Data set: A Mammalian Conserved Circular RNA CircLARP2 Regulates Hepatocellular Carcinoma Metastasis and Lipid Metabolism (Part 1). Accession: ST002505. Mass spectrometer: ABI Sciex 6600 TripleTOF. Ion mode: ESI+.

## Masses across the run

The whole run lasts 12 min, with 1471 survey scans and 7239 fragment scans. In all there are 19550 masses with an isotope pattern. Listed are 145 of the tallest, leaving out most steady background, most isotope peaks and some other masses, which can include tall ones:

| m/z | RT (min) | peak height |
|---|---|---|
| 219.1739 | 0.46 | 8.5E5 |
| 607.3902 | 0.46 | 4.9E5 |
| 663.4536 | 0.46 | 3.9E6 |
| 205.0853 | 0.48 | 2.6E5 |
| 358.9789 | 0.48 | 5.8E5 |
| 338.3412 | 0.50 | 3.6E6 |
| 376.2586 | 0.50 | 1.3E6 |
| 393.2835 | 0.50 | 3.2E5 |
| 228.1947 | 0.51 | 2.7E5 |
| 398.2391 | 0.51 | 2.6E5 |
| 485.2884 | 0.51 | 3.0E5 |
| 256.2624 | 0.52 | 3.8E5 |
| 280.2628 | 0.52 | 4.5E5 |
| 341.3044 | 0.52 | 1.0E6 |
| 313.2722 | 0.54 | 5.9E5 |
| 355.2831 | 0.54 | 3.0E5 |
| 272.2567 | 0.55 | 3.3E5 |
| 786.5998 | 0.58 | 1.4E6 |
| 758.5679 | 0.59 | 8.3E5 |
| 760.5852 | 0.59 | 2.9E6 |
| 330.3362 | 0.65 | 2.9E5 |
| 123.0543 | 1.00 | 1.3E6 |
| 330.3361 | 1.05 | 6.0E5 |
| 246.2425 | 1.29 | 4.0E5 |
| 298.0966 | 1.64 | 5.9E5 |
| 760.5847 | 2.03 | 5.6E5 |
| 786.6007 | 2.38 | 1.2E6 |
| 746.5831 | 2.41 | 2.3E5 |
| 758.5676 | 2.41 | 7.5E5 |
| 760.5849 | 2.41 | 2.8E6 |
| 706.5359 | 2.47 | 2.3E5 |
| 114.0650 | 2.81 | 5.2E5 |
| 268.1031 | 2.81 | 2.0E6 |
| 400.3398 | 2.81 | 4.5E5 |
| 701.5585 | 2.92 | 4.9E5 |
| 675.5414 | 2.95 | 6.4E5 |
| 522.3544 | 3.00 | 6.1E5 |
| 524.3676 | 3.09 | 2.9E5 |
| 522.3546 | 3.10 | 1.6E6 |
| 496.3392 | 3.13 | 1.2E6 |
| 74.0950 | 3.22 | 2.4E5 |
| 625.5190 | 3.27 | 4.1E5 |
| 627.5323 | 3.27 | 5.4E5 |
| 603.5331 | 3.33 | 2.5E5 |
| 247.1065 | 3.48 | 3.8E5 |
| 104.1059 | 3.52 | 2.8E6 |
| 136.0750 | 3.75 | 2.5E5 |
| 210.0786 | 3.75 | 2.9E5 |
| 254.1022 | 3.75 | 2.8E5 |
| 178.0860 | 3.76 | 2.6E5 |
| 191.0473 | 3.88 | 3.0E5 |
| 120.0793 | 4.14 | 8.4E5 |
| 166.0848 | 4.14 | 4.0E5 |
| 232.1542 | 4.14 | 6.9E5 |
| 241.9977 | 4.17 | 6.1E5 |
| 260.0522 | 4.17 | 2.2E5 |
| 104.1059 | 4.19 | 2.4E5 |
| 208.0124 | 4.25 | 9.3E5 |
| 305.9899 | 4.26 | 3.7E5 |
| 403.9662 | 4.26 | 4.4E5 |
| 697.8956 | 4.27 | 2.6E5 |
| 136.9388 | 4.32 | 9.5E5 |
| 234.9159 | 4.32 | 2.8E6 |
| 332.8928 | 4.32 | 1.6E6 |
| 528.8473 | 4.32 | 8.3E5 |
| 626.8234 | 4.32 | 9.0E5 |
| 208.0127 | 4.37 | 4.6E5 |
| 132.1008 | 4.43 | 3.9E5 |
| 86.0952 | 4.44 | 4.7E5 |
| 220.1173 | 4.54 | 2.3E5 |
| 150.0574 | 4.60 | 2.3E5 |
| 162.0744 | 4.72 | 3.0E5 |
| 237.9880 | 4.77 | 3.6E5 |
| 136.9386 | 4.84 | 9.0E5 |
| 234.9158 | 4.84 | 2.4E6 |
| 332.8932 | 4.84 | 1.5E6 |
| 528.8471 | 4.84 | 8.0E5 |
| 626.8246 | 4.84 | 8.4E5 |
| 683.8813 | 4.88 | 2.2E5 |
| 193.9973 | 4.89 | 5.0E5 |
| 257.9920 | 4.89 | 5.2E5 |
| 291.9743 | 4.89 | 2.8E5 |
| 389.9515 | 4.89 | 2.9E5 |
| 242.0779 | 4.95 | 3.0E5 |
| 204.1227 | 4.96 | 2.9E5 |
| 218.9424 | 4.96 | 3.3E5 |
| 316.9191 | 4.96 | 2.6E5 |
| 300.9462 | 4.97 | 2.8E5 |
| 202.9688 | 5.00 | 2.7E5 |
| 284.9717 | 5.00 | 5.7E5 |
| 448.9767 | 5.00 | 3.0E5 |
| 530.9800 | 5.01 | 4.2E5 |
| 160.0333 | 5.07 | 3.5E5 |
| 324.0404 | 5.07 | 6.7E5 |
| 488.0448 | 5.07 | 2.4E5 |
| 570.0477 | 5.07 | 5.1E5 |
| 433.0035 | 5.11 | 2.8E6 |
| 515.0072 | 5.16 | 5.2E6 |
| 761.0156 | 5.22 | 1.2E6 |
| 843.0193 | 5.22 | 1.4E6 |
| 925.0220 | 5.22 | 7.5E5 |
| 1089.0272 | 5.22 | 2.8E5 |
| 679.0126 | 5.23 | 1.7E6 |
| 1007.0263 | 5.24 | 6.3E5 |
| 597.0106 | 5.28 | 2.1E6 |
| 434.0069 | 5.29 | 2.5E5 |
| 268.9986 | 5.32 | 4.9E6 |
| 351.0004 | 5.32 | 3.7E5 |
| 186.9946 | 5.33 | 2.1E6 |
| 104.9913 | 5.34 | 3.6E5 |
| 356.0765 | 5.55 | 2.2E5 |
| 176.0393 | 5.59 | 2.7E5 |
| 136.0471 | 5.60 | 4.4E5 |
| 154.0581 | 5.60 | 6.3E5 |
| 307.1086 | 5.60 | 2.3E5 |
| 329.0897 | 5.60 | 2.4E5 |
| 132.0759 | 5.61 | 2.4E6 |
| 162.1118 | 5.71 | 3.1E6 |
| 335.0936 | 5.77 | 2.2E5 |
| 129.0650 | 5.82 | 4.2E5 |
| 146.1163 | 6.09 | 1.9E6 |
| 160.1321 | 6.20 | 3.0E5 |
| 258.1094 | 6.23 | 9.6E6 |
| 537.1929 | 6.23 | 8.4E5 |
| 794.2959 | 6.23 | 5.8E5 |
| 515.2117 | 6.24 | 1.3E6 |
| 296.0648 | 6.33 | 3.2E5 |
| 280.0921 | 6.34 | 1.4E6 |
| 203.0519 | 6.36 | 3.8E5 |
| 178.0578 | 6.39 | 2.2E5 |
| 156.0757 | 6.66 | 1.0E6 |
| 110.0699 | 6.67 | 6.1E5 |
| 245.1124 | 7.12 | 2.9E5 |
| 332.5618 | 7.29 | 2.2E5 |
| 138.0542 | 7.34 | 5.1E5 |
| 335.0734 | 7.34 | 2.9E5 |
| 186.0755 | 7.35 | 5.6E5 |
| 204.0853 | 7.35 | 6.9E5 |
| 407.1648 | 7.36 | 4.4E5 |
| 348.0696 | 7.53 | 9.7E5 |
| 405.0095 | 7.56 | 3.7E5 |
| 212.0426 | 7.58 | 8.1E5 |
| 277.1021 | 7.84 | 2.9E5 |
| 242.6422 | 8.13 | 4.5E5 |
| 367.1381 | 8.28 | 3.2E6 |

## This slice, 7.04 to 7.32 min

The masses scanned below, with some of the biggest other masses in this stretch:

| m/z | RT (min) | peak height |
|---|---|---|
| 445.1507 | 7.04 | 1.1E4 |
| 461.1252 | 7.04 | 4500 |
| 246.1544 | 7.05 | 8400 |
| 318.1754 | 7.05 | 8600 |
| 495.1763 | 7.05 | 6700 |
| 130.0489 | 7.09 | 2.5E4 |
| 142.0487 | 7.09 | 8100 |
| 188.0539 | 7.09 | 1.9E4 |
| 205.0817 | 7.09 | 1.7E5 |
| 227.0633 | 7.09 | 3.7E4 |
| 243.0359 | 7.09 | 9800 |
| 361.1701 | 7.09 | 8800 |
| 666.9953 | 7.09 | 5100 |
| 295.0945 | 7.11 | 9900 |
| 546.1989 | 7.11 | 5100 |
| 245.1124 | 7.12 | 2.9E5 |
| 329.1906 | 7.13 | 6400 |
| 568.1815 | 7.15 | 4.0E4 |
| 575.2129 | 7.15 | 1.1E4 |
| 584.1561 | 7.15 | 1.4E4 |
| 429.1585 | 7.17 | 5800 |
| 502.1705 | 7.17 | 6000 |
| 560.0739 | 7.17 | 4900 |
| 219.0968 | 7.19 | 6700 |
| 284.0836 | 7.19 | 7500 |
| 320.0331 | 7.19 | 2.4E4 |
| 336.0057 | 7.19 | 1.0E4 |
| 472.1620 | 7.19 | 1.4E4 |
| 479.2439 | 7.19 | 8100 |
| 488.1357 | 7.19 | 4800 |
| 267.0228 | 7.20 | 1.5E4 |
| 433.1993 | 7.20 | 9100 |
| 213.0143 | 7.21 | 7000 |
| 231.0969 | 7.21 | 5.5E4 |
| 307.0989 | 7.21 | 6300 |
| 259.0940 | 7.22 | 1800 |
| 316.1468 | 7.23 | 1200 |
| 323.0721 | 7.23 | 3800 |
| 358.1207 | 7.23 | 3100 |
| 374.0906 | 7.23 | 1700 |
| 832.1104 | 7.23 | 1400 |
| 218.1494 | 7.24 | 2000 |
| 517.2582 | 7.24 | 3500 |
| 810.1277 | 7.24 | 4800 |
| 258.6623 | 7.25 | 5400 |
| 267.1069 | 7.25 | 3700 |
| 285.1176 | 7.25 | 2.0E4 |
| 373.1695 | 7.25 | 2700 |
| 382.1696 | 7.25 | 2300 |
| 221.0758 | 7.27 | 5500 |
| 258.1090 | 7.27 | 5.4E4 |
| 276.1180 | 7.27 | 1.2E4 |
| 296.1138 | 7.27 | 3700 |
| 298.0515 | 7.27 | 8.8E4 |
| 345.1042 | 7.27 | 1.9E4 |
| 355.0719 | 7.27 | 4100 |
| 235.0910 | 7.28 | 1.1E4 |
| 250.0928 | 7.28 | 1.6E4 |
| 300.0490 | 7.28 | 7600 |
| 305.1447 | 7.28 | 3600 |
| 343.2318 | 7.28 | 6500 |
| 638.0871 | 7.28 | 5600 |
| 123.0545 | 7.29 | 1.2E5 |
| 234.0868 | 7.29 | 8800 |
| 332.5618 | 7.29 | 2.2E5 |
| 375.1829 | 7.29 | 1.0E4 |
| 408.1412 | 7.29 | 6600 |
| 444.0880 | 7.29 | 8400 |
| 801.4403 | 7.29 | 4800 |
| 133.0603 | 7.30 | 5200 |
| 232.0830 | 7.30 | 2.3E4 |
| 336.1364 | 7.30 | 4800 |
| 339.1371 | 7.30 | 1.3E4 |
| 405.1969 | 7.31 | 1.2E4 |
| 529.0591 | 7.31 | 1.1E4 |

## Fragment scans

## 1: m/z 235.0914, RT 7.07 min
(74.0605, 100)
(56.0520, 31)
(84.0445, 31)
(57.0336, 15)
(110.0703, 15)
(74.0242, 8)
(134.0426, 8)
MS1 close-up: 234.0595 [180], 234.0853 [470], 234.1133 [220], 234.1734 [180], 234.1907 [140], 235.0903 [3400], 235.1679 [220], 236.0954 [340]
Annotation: Ion C8H15N2O6+, likely [M+H]+ of C8H14N2O6; structure open. (p = 1.00). Likely class: Carboxylic acids and derivatives.
Peaks: 84.0445 C4H6NO+; 74.0605 C3H8NO+; 74.0242 C2H4NO2+; 57.0336 C3H5O+
Chance of each structure for C8H14N2O6 [M+H]+: Thr-Asp, CC(O)C(N)C(=O)NC(CC(=O)O)C(=O)O: 0.43; other: 0.57

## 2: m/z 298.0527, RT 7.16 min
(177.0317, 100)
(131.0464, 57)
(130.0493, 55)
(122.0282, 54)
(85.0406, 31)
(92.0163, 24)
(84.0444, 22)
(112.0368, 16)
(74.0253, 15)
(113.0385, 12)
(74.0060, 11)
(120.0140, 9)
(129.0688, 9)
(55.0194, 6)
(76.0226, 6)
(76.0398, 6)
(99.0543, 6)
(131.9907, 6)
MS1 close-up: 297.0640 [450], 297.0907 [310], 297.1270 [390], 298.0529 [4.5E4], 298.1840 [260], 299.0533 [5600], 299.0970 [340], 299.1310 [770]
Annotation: [M+H]+ of C8H15N3O5S2; probably Cystinylglycine, NC(CSSCC(N)C(=O)NCC(=O)O)C(=O)O or a near isomer. (p = 0.81). Likely class: Carboxylic acids and derivatives.
Peaks: 177.0317 C5H9N2O3S+; 131.0464 C4H7N2O3+; 130.0493 C5H8NO3+; 122.0282 C3H8NO2S+; 99.0543 C4H7N2O+; 92.0163 C2H6NOS+; 85.0406 C3H5N2O+; 84.0444 C4H6NO+; 76.0398 C2H6NO2+; 76.0226 C2H6NS+; 74.0060 C2H4NS+

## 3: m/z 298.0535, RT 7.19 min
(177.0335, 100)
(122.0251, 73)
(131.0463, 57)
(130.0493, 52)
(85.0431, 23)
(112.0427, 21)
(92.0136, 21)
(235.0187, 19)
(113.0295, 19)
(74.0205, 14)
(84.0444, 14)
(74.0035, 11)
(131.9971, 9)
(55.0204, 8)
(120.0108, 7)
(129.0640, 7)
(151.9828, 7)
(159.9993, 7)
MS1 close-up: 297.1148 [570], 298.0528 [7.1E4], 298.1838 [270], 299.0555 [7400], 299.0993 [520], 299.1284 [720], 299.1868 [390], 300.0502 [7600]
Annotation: [M+H]+ of C8H15N3O5S2; probably Cystinylglycine, NC(CSSCC(N)C(=O)NCC(=O)O)C(=O)O or a near isomer. (p = 0.82). Likely class: Carboxylic acids and derivatives.
Peaks: 235.0187 C7H11N2O3S2+; 177.0335 C5H9N2O3S+; 151.9828 C3H6NO2S2+; 131.0463 C4H7N2O3+; 130.0493 C5H8NO3+; 120.0108 C3H6NO2S+; 84.0444 C4H6NO+

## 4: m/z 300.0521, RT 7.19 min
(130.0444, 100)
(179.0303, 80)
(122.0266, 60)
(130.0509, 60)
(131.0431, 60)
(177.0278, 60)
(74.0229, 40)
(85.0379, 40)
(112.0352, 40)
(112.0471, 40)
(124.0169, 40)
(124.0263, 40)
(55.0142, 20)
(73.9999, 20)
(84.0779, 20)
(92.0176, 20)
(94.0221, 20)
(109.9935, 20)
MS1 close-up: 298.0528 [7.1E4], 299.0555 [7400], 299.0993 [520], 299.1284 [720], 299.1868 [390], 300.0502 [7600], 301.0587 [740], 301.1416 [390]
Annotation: Ion formula probably C10H15NNaO6S+. This ion alone may not settle the call. (p = 0.80).
Peaks: 179.0303 C7H8NaO4+; 130.0509 C5H8NO3+; 122.0266 C3H8NO2S+; 92.0176 C2H6NOS+; 74.0229 C2H4NO2+; 73.9999 C3HNNa+; 55.0142 CH4NaO+

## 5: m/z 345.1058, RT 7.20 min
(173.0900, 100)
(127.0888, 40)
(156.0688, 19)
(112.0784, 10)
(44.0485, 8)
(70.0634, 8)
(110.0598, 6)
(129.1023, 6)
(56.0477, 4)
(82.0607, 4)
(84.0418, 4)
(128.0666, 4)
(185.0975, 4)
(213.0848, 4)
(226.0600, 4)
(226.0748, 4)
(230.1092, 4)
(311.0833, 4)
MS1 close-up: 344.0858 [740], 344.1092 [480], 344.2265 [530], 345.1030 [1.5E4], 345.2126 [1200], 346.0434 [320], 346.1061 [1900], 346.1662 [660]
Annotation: Ion formula probably C10H22N2O9P+. A better scan would help confirm this. Some main peaks are unassigned, so the spectrum may be mixed.

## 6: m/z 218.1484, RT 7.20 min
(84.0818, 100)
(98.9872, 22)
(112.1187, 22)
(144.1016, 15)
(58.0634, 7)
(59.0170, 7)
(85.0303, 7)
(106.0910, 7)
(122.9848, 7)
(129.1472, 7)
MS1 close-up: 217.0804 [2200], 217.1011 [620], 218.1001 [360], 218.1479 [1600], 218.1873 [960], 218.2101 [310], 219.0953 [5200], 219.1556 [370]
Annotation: Ion formula probably C9H20N3O3+. (p = 0.73) The spectrum may be mixed.
Peaks: 144.1016 C7H14NO2+; 84.0818 C5H10N+

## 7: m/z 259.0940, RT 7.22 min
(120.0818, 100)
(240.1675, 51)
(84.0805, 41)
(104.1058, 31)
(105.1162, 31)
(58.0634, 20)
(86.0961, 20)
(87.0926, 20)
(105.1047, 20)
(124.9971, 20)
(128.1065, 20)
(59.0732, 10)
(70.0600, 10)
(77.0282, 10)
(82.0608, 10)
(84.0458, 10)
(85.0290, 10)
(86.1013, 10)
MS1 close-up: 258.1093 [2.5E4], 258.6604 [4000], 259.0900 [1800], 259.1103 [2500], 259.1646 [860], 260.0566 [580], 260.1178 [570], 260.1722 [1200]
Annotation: Fragments with one fitting formula: 104.1058 C5H14NO+, 87.0926 C4H11N2+, 86.0961 C5H12N+, 85.0290 C4H5O2+, 84.0805 C5H10N+.

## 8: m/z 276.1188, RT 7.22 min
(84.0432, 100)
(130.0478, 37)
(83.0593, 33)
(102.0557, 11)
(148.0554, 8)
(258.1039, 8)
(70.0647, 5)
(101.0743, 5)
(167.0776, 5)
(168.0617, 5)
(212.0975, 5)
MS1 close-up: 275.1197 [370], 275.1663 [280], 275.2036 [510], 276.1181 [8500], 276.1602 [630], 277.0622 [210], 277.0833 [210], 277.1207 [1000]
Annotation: [M+H]+ of C10H17N3O6; a weak lead is gamma-Glutamylglutamine, NC(=O)CCC(NC(=O)CCC(N)C(=O)O)C(=O)O or something close to it. A better scan would help confirm this. (p = 0.55).
Peaks: 168.0617 C3H10N3O5+; 102.0557 C4H8NO2+; 84.0432 C4H6NO+; 83.0593 C4H7N2+; 70.0647 C4H8N+
Chance of each structure for C10H17N3O6 [M+H]+: gamma-Glutamylglutamine, NC(=O)CCC(NC(=O)CCC(N)C(=O)O)C(=O)O: 0.13; Gln-Glu, NC(=O)CCC(N)C(=O)NC(CCC(=O)O)C(=O)O: 0.12; Glu-Gln, NC(=O)CCC(NC(=O)C(N)CCC(=O)O)C(=O)O: 0.03; other: 0.72

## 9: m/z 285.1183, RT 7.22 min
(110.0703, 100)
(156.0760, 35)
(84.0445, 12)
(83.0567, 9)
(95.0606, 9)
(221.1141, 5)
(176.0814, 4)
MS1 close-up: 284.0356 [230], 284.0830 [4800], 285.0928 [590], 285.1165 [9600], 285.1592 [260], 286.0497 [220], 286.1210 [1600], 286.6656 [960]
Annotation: Ion C11H17N4O5+, likely [M+H]+ of C11H16N4O5; structure open. (p = 0.98). Likely class: Carboxylic acids and derivatives.
Peaks: 156.0760 C6H10N3O2+; 110.0703 C5H8N3+; 95.0606 C5H7N2+; 84.0445 C4H6NO+
Chance of each structure for C11H16N4O5 [M+H]+: Glutamylhistidine, NC(CCC(=O)O)C(=O)NC(Cc1c[nH]cn1)C(=O)O: 0.23; other: 0.77

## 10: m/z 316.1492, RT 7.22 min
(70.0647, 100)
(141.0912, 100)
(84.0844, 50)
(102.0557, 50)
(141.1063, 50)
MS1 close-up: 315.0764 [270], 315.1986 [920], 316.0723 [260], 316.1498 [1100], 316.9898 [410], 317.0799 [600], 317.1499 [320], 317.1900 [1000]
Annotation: Ion formula probably C13H22N3O6+. (p = 0.52).
Peaks: 141.0912 C8H13O2+; 102.0557 C4H8NO2+; 70.0647 C4H8N+

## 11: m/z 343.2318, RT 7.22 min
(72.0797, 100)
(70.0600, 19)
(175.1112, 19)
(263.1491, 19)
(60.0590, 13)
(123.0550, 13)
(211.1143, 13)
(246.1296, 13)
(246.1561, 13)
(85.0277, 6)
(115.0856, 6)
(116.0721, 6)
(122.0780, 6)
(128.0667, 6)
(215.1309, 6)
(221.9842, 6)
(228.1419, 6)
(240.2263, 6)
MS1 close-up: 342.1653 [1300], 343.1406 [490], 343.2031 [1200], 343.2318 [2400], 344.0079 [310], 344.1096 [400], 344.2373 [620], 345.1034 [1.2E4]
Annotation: Fragments with one fitting formula: 115.0856 C5H11N2O+, 72.0797 C4H10N+.

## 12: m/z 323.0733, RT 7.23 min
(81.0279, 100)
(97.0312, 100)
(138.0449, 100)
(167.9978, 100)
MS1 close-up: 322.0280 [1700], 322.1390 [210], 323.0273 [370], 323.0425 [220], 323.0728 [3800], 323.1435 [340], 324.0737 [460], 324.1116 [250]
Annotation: Comes out with scan 9, and the two masses fit one molecule, C11H16N4O5, as [M+H]+ there and [M+K]+ here. So this ion is probably C11H16KN4O5+.

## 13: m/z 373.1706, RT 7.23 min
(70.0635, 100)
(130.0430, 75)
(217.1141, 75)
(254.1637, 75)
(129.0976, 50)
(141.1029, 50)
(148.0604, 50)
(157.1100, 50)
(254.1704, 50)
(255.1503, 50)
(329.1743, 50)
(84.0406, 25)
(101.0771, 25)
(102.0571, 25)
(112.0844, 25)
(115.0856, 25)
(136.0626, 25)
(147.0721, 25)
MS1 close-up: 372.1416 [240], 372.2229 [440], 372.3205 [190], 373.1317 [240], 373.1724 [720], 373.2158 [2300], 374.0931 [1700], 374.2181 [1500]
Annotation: Fragments with one fitting formula: 141.1029 C7H13N2O+, 115.0856 C5H11N2O+. The spectrum may be mixed.

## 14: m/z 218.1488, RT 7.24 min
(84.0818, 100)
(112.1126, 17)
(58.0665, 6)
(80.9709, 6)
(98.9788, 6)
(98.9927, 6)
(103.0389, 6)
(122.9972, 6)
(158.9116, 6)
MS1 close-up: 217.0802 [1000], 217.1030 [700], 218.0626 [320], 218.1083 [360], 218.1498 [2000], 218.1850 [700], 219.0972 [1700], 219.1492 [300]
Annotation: Ion formula probably C9H20N3O3+. (p = 0.73).
Peaks: 112.1126 C7H14N+; 103.0389 C4H7O3+; 84.0818 C5H10N+

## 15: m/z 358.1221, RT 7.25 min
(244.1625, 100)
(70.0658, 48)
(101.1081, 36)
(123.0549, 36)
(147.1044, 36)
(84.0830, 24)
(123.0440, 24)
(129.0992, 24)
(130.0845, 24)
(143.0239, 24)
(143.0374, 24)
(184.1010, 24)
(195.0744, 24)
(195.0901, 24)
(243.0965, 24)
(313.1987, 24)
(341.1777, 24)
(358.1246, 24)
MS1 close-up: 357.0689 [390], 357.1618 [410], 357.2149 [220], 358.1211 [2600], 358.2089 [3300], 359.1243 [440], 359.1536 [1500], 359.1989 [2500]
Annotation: Ion formula probably C12H21N3NaO8+. This ion alone may not settle the call. (p = 0.86) The spectrum may be mixed.
Peaks: 358.1246 C12H21N3NaO8+ precursor; 195.0744 C7H12N2NaO3+; 123.0549 C6H7N2O+; 123.0440 C7H7O2+; 101.1081 C5H13N2+; 70.0658 C4H8N+

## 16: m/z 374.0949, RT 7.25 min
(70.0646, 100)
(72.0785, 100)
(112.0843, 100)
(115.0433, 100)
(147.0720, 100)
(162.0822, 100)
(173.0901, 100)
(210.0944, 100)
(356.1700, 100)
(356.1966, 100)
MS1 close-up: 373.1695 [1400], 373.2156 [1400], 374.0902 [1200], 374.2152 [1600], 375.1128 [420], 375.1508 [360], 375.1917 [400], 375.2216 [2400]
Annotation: Ion formula probably C12H21KN3O8+. This ion alone may not settle the call.

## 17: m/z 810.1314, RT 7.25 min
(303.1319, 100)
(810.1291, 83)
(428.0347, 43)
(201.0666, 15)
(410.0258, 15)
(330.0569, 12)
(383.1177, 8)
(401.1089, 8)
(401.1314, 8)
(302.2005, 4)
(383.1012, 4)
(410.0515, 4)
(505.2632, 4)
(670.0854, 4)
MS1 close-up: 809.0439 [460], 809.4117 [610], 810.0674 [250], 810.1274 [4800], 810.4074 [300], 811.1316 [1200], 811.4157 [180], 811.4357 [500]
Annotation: Ion C23H39N7O17P3S+, likely [M+H]+ of C23H38N7O17P3S; structure open. (p = 0.95). Likely class: Fatty Acyls.
Chance of each structure for C23H38N7O17P3S [M+H]+: Acetyl-CoA, CC(=O)SCCNC(=O)CCNC(=O)C(O)C(C)(C)COP(=O)(O)OP(=O)(O)OCC1OC(n2cnc3c(N)ncnc32)C(O)C1OP(=O)(O)O: 0.15; CC(C)(COP(=O)(O)OP(=O)(O)OCC1OC(n2cnc3c(N)ncnc32)C(O)C1OP(=O)(O)O)C(O)C(=O)NCCC(=O)NCCSCC=O: 0.09; CC(=O)SCCNC(=O)CCNC(=O)C(O)C(C)(C)COP(=O)(O)OP(=O)(O)OCC1OC(n2cnc3c(N)ncnc32)C(OP(=O)(O)O)C1O: 0.08; other: 0.68

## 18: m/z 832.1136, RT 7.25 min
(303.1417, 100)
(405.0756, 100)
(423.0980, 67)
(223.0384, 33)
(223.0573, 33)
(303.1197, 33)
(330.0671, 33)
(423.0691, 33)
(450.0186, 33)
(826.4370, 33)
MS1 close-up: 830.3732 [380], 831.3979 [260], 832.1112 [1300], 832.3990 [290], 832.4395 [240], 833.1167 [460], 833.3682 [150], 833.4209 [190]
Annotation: Elutes with scan 17, and together they fit one molecule, C23H38N7O17P3S, as [M+H]+ there and [M+Na]+ here. Likely Acetyl-CoA, CC(=O)SCCNC(=O)CCNC(=O)C(O)C(C)(C)COP(=O)(O)OP(=O)(O)OCC1OC(n2cnc3c(N)ncnc32)C(O)C1OP(=O)(O)O (C23H38N7O17P3S, [M+Na]+). (p = 0.75) Likely class: Fatty Acyls. The spectrum may be mixed.
Chance of each structure for C23H38N7O17P3S [M+Na]+: Acetyl-CoA, CC(=O)SCCNC(=O)CCNC(=O)C(O)C(C)(C)COP(=O)(O)OP(=O)(O)OCC1OC(n2cnc3c(N)ncnc32)C(O)C1OP(=O)(O)O: 0.75; other: 0.25

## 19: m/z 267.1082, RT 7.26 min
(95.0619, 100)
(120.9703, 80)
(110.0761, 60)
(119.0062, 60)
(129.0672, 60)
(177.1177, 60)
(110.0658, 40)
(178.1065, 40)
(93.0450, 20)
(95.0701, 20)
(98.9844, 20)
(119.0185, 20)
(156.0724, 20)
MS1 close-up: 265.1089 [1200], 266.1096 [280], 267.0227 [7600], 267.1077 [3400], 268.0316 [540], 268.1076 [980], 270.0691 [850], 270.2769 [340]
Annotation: The ion is C11H15N4O4+. This ion alone may not settle the call. Some main peaks are unassigned, so the spectrum may be mixed. The spectrum may be mixed.

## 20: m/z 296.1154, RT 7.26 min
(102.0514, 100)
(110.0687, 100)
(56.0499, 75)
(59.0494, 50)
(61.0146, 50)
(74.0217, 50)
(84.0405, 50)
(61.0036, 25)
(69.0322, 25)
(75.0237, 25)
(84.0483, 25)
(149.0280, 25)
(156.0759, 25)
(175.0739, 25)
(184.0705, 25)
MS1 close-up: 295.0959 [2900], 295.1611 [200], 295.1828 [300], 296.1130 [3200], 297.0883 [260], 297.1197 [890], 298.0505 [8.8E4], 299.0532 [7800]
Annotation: Fragments with one fitting formula: 59.0494 C3H7O+, 56.0499 C3H6N+.

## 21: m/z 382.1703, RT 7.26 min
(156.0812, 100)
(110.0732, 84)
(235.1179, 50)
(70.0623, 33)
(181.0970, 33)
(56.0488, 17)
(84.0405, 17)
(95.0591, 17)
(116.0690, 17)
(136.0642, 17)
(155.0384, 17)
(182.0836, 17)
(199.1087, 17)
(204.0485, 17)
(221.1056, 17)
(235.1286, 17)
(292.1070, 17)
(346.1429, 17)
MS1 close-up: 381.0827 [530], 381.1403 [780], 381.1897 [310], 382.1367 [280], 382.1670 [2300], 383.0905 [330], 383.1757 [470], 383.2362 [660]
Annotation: Fragments with one fitting formula: 156.0812 C11H10N+, 56.0488 C3H6N+.

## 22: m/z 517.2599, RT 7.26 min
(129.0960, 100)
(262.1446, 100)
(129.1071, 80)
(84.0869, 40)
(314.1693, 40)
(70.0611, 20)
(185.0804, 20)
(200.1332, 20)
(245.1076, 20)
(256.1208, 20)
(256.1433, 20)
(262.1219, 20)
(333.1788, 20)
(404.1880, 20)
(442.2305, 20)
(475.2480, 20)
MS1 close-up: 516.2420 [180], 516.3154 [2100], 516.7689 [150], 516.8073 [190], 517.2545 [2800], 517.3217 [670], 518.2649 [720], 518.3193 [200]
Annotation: Losses from the precursor: C2H2O to 475.2480, C2H5NO2 to 442.2305.

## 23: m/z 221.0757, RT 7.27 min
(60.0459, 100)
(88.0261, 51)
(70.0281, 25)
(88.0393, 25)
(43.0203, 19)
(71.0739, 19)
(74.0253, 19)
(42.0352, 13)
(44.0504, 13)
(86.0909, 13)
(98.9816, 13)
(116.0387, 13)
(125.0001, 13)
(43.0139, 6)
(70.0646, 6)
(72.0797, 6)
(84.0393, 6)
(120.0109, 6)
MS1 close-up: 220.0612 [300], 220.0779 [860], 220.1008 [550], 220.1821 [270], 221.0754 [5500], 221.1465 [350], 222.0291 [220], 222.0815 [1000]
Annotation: Fragments with one fitting formula: 88.0393 C3H6NO2+, 70.0646 C4H8N+, 70.0281 C3H4NO+, 44.0504 C2H6N+, 42.0352 C2H4N+.

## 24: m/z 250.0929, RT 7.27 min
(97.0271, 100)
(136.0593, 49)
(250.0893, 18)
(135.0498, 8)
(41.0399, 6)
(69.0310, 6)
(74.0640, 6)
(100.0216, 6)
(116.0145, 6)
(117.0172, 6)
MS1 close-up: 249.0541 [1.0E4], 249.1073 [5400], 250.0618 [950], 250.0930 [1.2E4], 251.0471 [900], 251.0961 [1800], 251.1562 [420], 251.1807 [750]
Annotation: The ion is C10H12N5O3+. (p = 0.99).
Peaks: 41.0399 C3H5+

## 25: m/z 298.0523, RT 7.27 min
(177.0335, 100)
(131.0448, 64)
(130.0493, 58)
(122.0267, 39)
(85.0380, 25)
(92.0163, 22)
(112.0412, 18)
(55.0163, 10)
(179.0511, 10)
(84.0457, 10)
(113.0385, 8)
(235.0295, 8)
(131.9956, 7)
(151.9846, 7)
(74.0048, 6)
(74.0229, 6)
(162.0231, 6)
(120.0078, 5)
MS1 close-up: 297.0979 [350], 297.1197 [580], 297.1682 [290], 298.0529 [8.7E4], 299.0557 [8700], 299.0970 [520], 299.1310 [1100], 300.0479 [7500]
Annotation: [M+H]+ of C8H15N3O5S2; probably Cystinylglycine, NC(CSSCC(N)C(=O)NCC(=O)O)C(=O)O or a near isomer. (p = 0.82). Likely class: Carboxylic acids and derivatives.
Peaks: 177.0335 C5H9N2O3S+; 162.0231 C5H8NO3S+; 131.0448 C4H7N2O3+; 130.0493 C5H8NO3+; 122.0267 C3H8NO2S+; 92.0163 C2H6NOS+; 84.0457 C4H6NO+; 74.0229 C2H4NO2+; 74.0048 C2H4NS+

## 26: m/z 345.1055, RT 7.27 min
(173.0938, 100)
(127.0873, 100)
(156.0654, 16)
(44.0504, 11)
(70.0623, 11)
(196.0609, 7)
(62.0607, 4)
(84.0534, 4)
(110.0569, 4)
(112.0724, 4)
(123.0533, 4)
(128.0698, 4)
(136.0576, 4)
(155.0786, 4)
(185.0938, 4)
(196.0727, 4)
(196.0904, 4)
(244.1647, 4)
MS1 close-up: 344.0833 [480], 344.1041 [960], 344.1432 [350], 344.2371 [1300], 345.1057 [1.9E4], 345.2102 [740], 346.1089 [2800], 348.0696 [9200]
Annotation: Ion C10H22N2O9P+, likely [M+H]+ of C10H21N2O9P; structure open. (p = 0.79).
Peaks: 196.0727 C6H15NO4P+; 196.0609 C9H10NO4+; 185.0938 C6H18O4P+; 156.0654 C7H10NO3+; 128.0698 C6H10NO2+; 127.0873 C6H11N2O+; 62.0607 C2H8NO+; 44.0504 C2H6N+
Chance of each structure for C10H21N2O9P [M+H]+: NC(CCC(=O)NCCOP(=O)(O)OCC(O)CO)C(=O)O (in silico): 0.20; other: 0.80

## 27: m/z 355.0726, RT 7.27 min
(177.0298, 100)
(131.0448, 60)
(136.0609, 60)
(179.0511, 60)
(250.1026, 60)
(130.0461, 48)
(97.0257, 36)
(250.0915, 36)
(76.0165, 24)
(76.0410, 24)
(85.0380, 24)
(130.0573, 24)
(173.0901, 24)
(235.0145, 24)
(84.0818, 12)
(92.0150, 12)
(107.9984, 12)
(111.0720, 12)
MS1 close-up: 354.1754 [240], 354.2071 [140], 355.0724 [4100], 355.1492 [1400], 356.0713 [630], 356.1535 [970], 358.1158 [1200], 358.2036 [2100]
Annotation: [M+H]+ of C10H18N4O6S2; a weak lead is Cys-Gly disulfide, NC(CSSCC(N)C(=O)NCC(=O)O)C(=O)NCC(=O)O or something close to it. (p = 0.68).
Peaks: 250.1026 C8H16N3O6+; 177.0298 C8H5N2O3+; 136.0609 C4H10NO4+; 131.0448 C4H7N2O3+; 84.0818 C5H10N+

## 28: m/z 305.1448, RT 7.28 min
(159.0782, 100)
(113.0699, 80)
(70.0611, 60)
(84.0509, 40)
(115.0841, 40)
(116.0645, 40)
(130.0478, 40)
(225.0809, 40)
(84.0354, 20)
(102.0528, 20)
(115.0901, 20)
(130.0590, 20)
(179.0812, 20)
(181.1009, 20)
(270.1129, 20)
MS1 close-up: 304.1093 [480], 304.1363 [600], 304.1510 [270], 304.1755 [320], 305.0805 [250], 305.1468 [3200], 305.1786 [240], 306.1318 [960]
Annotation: [M+H]+ of C11H20N4O6; best candidate, uncertain: gamma-glutamylcitrulline, NC(=O)NCCCC(NC(=O)CCC(N)C(=O)O)C(=O)O. (p = 0.59).
Peaks: 225.0809 C5H13N4O6+; 179.0812 C9H11N2O2+; 113.0699 C5H9N2O+
Chance of each structure for C11H20N4O6 [M+H]+: gamma-glutamylcitrulline, NC(=O)NCCCC(NC(=O)CCC(N)C(=O)O)C(=O)O: 0.59; other: 0.41

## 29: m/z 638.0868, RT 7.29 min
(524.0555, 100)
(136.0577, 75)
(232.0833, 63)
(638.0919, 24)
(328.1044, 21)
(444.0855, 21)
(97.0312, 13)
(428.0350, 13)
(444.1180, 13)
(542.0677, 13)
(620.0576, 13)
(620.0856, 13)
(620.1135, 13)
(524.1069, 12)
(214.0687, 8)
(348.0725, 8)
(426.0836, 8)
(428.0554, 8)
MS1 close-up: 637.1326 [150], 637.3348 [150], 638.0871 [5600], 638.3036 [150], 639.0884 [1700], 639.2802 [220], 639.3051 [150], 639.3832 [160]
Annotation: Formula candidates: C22H22F2N3O17+ 0.17.

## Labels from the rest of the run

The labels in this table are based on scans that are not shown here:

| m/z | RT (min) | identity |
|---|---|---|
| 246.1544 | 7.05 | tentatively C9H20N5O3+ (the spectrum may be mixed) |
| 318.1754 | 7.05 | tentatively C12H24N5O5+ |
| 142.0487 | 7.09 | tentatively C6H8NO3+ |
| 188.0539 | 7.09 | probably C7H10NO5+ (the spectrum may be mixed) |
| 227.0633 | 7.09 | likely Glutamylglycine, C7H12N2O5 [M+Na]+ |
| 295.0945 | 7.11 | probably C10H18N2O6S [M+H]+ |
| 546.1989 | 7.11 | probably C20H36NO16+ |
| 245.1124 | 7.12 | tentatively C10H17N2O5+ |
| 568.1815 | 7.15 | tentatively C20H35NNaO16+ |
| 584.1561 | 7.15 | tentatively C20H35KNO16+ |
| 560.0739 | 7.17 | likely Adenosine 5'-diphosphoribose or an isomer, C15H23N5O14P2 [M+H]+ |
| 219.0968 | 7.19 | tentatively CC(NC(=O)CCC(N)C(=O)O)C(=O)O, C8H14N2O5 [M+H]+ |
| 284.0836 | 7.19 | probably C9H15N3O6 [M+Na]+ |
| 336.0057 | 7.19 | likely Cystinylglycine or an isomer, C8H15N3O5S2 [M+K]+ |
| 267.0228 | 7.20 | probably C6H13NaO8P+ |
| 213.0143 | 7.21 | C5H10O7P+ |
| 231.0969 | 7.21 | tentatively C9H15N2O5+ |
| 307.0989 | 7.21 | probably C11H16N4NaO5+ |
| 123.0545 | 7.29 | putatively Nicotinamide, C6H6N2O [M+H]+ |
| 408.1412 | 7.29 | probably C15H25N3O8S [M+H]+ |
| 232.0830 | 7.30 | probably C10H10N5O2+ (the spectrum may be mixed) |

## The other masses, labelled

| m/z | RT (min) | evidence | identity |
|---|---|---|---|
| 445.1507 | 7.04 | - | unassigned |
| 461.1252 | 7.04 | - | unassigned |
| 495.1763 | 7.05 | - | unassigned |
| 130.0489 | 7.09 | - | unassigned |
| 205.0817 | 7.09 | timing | probably [M+H]+ of the molecule that gives 227.0633 (likely Glutamylglycine) |
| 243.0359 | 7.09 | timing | probably [M+K]+ of the molecule that gives 227.0633 (likely Glutamylglycine) |
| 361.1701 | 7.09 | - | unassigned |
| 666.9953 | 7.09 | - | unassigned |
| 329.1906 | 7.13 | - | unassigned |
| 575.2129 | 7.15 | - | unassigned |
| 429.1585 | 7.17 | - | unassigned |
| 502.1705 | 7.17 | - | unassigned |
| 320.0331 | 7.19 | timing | probably [M+Na]+ of the molecule that gives 336.0057 (likely Cystinylglycine or an isomer) |
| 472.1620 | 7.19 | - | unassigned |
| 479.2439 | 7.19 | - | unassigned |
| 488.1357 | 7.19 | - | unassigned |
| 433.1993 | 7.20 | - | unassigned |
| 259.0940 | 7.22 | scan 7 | unassigned |
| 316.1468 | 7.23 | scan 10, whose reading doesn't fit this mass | unassigned |
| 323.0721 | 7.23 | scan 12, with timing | probably [M+K]+ of the molecule that gives 285.1176 (C11H16N4O5) |
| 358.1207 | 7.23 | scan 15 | tentatively C12H21N3NaO8+ (the spectrum may be mixed) |
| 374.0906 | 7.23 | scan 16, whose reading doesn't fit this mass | unassigned |
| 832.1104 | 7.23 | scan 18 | likely Acetyl-CoA, C23H38N7O17P3S [M+Na]+ (the spectrum may be mixed) |
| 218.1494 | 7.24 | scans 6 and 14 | tentatively C9H20N3O3+ (the spectrum may be mixed) |
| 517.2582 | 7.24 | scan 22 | unassigned |
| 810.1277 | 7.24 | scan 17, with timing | probably [M+H]+ of the molecule that gives 832.1104 (likely Acetyl-CoA) |
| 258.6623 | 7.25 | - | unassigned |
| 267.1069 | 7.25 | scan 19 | probably C11H15N4O4+ (the spectrum may be mixed) |
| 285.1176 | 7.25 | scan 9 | probably C11H16N4O5 [M+H]+ |
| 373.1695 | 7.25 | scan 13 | unassigned |
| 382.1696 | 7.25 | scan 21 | unassigned |
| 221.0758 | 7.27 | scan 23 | unassigned |
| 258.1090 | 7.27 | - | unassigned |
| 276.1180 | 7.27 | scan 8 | tentatively gamma-Glutamylglutamine or an isomer, C10H17N3O6 [M+H]+ |
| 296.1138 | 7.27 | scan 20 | unassigned |
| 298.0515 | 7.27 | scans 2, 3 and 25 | likely Cystinylglycine or an isomer, C8H15N3O5S2 [M+H]+ |
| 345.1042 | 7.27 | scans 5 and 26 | probably C10H21N2O9P [M+H]+ |
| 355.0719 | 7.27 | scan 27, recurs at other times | tentatively Cys-Gly disulfide or an isomer, C10H18N4O6S2 [M+H]+ (perhaps background, or a peak's tail) |
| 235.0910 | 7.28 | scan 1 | probably C8H14N2O6 [M+H]+ |
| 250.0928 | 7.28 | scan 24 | C10H12N5O3+ |
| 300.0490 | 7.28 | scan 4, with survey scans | probably an isotope peak of 298.0515, and not the ion that its scan alone suggests |
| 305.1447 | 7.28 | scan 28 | tentatively gamma-glutamylcitrulline, C11H20N4O6 [M+H]+ |
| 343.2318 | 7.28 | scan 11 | unassigned |
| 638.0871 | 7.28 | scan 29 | unassigned |
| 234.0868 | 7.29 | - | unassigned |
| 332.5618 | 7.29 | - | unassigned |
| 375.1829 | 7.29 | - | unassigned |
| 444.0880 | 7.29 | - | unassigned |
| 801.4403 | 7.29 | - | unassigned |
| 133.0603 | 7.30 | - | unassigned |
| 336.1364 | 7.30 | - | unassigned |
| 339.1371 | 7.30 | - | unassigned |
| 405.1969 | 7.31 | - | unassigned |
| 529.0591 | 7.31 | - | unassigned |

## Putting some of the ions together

- At 7.09 min, 3 masses probably come from one molecule, likely Glutamylglycine (C7H12N2O5): 227.0633 [M+Na]+, 205.0817 [M+H]+ and 243.0359 [M+K]+.
- At 7.19 min, 2 masses probably come from one molecule, likely Cystinylglycine or an isomer (C8H15N3O5S2): 336.0057 [M+K]+ and 320.0331 [M+Na]+.
- At 7.23 min, 2 masses probably come from one molecule, likely Acetyl-CoA (C23H38N7O17P3S): 832.1104 [M+Na]+ and 810.1277 [M+H]+.
- At 7.25 min, 2 masses probably come from one molecule, C11H16N4O5: 285.1176 [M+H]+ and 323.0721 [M+K]+.